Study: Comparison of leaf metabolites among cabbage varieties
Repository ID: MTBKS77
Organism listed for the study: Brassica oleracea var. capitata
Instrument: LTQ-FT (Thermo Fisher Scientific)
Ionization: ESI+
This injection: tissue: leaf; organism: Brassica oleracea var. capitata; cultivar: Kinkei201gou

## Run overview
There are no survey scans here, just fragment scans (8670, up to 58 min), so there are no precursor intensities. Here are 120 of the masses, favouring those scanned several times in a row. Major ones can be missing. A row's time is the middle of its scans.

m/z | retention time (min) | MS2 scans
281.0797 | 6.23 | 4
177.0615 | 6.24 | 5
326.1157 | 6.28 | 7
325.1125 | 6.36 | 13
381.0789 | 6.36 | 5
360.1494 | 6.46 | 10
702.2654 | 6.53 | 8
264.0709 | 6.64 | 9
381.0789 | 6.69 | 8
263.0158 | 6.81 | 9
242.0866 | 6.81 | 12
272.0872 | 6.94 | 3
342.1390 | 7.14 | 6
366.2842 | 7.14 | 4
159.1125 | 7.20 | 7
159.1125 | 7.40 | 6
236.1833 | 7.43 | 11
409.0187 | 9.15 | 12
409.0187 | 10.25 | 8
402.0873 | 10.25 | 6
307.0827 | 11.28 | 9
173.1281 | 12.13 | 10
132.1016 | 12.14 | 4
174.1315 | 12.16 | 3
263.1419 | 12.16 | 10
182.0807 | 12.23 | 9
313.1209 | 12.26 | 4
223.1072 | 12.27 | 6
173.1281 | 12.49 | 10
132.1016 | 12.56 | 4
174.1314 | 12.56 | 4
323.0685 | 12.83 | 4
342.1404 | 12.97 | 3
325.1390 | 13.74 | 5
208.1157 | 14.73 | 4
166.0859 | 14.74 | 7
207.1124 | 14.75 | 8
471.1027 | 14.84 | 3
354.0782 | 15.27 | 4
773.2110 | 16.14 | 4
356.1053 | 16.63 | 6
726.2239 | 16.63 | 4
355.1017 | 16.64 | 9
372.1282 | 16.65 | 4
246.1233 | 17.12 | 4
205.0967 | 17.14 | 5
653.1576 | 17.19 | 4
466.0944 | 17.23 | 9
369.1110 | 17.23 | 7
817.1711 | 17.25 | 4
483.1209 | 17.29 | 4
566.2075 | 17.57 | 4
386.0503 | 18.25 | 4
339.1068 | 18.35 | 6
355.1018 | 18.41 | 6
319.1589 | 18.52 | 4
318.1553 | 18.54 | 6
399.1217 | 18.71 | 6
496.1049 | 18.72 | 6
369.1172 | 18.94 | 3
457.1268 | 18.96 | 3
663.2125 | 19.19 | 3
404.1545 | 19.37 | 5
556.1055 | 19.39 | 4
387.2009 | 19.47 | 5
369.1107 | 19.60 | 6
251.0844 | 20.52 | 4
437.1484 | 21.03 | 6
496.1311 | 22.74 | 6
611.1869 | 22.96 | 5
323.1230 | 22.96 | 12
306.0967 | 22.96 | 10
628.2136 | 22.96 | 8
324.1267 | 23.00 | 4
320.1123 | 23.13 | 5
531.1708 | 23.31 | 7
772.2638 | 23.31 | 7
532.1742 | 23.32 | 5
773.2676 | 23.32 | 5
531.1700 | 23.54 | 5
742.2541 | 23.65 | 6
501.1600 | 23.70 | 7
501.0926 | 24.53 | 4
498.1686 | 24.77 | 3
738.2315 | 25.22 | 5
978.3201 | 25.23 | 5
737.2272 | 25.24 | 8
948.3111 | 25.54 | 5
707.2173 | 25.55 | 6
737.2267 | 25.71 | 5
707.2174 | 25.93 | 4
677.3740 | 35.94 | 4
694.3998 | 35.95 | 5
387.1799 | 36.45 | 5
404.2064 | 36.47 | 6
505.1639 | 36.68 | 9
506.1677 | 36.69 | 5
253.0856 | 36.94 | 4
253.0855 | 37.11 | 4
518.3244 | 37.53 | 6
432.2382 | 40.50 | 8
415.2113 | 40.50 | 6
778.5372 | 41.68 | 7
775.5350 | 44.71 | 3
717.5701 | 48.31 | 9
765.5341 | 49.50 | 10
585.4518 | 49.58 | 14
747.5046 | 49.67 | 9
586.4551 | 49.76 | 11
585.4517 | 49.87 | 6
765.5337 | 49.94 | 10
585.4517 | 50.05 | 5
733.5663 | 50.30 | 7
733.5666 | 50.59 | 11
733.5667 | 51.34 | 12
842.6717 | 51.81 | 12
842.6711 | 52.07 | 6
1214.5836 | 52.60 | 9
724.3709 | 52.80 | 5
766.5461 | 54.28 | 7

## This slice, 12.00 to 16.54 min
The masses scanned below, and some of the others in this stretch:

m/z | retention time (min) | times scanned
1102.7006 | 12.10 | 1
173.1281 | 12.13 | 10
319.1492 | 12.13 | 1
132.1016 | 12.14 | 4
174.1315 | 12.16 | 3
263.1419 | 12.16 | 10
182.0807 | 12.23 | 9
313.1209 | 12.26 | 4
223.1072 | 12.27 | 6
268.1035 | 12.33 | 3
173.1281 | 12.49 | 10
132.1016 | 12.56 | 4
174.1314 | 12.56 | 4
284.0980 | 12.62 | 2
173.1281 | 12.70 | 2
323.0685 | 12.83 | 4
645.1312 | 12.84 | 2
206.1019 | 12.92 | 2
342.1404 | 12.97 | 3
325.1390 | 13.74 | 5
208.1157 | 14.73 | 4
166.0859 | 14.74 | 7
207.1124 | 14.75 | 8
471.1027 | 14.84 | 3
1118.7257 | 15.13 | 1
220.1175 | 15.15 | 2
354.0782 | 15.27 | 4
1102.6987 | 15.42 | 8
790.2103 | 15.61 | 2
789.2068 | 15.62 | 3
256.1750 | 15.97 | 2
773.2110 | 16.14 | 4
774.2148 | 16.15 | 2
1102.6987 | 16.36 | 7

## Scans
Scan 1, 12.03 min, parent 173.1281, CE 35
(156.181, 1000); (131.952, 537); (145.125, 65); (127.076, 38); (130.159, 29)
The ion is C8H17N2O2+. This scan alone may not settle the call. Much of the strong signal is not assigned to this ion.

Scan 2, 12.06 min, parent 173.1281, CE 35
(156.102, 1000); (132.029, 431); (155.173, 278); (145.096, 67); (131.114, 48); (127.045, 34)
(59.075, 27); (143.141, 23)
The ion is C8H17N2O2+. This scan alone may not settle the call. Estimated probability 0.97.
Annotated peaks:
- 145.096: C6H13N2O2+ (C2H4 lost)
- 156.102: C8H14NO2+ (NH3 lost)

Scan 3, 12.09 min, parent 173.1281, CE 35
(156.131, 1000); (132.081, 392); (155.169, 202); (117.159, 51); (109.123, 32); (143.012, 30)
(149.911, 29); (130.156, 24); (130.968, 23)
The ion is C8H17N2O2+. This scan alone may not settle the call. Much of the strong signal is not assigned to this ion.

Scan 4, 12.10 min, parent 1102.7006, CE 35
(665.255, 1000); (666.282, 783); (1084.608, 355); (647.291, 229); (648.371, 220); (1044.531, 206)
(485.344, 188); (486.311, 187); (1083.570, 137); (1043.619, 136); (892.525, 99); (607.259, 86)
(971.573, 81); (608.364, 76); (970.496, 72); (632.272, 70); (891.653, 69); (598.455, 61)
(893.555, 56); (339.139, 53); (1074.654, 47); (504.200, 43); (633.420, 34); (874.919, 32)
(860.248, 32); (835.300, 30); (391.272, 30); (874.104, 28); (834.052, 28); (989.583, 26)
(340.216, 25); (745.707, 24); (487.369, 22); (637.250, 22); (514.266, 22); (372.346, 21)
Tentatively Aureobasidin A, CCC(C)C1NC(=O)C2CCCN2C(=O)C(Cc2ccccc2)N(C)C(=O)C(Cc2ccccc2)NC(=O)C(C(C)C)N(C)C(=O)C(C(C)CC)OC(=O)C(C(C)(C)O)N(C)C(=O)C(CC(C)C)NC(=O)C(C(C)C)N(C)C1=O or a related isomer (C60H92N8O11, [M+H]+). What was isolated is the M+1 isotope of that ion. Estimated probability 0.51.

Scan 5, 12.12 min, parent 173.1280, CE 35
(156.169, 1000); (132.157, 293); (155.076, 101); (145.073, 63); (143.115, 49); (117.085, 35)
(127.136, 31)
The ion is C8H17N2O2+. This scan alone may not settle the call. Much of the strong signal is not assigned to this ion.

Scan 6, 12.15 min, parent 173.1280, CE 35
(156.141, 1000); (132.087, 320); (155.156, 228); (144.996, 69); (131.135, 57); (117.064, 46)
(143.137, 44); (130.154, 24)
Best ion formula, uncertain: C8H17N2O2+. This scan alone may not settle the call. Much of the strong signal is not assigned to this ion.

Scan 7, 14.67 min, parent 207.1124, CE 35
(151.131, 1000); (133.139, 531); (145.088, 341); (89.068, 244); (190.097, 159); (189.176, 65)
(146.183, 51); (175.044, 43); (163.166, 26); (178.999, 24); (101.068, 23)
Best ion formula, uncertain: C11H15N2O2+. This ion alone may not settle the call. Much of the strong signal is not assigned to this ion.

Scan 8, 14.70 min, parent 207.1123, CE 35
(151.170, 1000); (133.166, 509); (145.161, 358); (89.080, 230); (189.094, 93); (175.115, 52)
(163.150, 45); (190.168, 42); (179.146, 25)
Best ion formula, uncertain: C11H15N2O2+. This ion alone may not settle the call. Much of the strong signal is not assigned to this ion.

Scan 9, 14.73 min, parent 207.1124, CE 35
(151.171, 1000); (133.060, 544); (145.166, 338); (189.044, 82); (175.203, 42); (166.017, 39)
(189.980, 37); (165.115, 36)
Best ion formula, uncertain: C11H15N2O2+. This ion alone may not settle the call. Much of the strong signal is not assigned to this ion.

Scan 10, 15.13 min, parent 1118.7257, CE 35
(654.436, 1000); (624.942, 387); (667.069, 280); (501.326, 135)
Best ion formula, uncertain: C60H96N9O11+. This ion alone may not settle the call. Estimated probability 0.74.

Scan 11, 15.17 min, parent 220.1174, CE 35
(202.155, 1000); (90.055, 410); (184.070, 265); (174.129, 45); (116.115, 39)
The ion is C9H18NO5+. This scan alone may not settle the call. Much of the strong signal is not assigned to this ion.

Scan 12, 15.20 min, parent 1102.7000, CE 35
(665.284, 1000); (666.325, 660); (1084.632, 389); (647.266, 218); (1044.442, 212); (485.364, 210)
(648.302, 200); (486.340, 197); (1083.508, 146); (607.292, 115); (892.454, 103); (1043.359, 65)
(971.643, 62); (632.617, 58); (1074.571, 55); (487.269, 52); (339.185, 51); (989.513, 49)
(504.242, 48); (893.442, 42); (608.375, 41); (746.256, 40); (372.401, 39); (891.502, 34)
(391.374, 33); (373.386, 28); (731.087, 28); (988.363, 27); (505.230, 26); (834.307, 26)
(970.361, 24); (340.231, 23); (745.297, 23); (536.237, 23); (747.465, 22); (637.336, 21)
Tentatively Aureobasidin A, CCC(C)C1NC(=O)C2CCCN2C(=O)C(Cc2ccccc2)N(C)C(=O)C(Cc2ccccc2)NC(=O)C(C(C)C)N(C)C(=O)C(C(C)CC)OC(=O)C(C(C)(C)O)N(C)C(=O)C(CC(C)C)NC(=O)C(C(C)C)N(C)C1=O or a related isomer (C60H92N8O11, [M+H]+). What was isolated is the M+1 isotope of that ion. Estimated probability 0.52.

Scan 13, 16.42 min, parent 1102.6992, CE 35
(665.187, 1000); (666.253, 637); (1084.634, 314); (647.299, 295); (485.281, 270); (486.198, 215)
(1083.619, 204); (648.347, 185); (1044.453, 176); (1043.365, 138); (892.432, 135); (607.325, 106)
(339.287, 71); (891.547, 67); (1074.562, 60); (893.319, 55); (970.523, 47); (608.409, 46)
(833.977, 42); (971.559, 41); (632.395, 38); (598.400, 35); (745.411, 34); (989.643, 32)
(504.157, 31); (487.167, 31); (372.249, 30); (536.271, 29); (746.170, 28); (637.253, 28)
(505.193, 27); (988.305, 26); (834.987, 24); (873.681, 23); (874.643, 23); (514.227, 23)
The ion is C60H93N8O11+. What was isolated is the M+1 isotope of that ion.

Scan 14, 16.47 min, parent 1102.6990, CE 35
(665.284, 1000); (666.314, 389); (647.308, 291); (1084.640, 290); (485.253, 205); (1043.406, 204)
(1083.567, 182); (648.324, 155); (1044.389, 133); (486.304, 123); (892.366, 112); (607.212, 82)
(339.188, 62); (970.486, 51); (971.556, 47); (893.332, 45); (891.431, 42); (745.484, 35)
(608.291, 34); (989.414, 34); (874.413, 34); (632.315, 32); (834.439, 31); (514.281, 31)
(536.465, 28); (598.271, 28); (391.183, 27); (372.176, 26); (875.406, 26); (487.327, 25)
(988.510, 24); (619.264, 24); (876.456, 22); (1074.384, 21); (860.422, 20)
Tentatively Aureobasidin A, CCC(C)C1NC(=O)C2CCCN2C(=O)C(Cc2ccccc2)N(C)C(=O)C(Cc2ccccc2)NC(=O)C(C(C)C)N(C)C(=O)C(C(C)CC)OC(=O)C(C(C)(C)O)N(C)C(=O)C(CC(C)C)NC(=O)C(C(C)C)N(C)C1=O or a related isomer (C60H92N8O11, [M+H]+). Estimated probability 0.52. Class: Peptidomimetics. What was isolated is the M+1 isotope of that ion.

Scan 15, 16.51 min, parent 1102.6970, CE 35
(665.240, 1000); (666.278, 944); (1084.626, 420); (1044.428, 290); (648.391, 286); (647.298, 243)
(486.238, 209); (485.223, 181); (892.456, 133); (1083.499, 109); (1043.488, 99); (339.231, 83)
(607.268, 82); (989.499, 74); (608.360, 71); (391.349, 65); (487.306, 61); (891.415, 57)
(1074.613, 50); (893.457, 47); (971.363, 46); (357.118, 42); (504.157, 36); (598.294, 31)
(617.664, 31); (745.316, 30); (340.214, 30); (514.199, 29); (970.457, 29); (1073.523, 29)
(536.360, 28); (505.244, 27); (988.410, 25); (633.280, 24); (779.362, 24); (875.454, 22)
Tentatively Aureobasidin A, CCC(C)C1NC(=O)C2CCCN2C(=O)C(Cc2ccccc2)N(C)C(=O)C(Cc2ccccc2)NC(=O)C(C(C)C)N(C)C(=O)C(C(C)CC)OC(=O)C(C(C)(C)O)N(C)C(=O)C(CC(C)C)NC(=O)C(C(C)C)N(C)C1=O or a related isomer (C60H92N8O11, [M+H]+). Estimated probability 0.52. Class: Peptidomimetics. What was isolated is the M+1 isotope of that ion.

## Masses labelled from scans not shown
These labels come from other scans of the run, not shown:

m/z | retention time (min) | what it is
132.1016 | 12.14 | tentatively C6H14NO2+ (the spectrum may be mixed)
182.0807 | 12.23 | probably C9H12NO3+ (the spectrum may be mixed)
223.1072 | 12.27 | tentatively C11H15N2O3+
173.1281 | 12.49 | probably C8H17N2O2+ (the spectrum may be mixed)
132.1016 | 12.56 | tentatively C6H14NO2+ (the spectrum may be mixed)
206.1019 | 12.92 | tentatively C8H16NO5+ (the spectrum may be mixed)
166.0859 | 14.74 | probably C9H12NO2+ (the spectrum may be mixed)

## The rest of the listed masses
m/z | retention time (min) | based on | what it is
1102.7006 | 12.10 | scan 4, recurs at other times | perhaps an isotope peak of C60H93N8O11+ (perhaps background, or a peak's tail)
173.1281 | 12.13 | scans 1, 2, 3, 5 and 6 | probably C8H17N2O2+ (the spectrum may be mixed)
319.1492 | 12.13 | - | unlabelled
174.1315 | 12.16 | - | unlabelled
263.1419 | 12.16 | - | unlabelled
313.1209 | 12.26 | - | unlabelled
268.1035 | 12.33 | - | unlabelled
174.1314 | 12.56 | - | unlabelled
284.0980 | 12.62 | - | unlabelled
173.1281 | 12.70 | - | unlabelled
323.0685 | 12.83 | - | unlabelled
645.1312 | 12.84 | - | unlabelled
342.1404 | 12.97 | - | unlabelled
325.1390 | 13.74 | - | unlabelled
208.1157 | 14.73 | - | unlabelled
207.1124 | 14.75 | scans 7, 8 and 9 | tentatively C11H15N2O2+ (the spectrum may be mixed)
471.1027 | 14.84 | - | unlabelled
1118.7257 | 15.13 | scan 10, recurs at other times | tentatively C60H96N9O11+ (perhaps background, or a peak's tail)
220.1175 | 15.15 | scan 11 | probably C9H18NO5+ (the spectrum may be mixed)
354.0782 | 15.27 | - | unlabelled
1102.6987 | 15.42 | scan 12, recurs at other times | perhaps an isotope peak of C60H93N8O11+ (perhaps background, or a peak's tail)
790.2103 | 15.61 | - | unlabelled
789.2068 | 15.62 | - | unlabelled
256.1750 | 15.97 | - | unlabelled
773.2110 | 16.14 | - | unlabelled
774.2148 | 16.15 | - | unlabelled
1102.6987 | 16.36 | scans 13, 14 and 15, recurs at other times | perhaps an isotope peak of C60H93N8O11+ (perhaps background, or a peak's tail)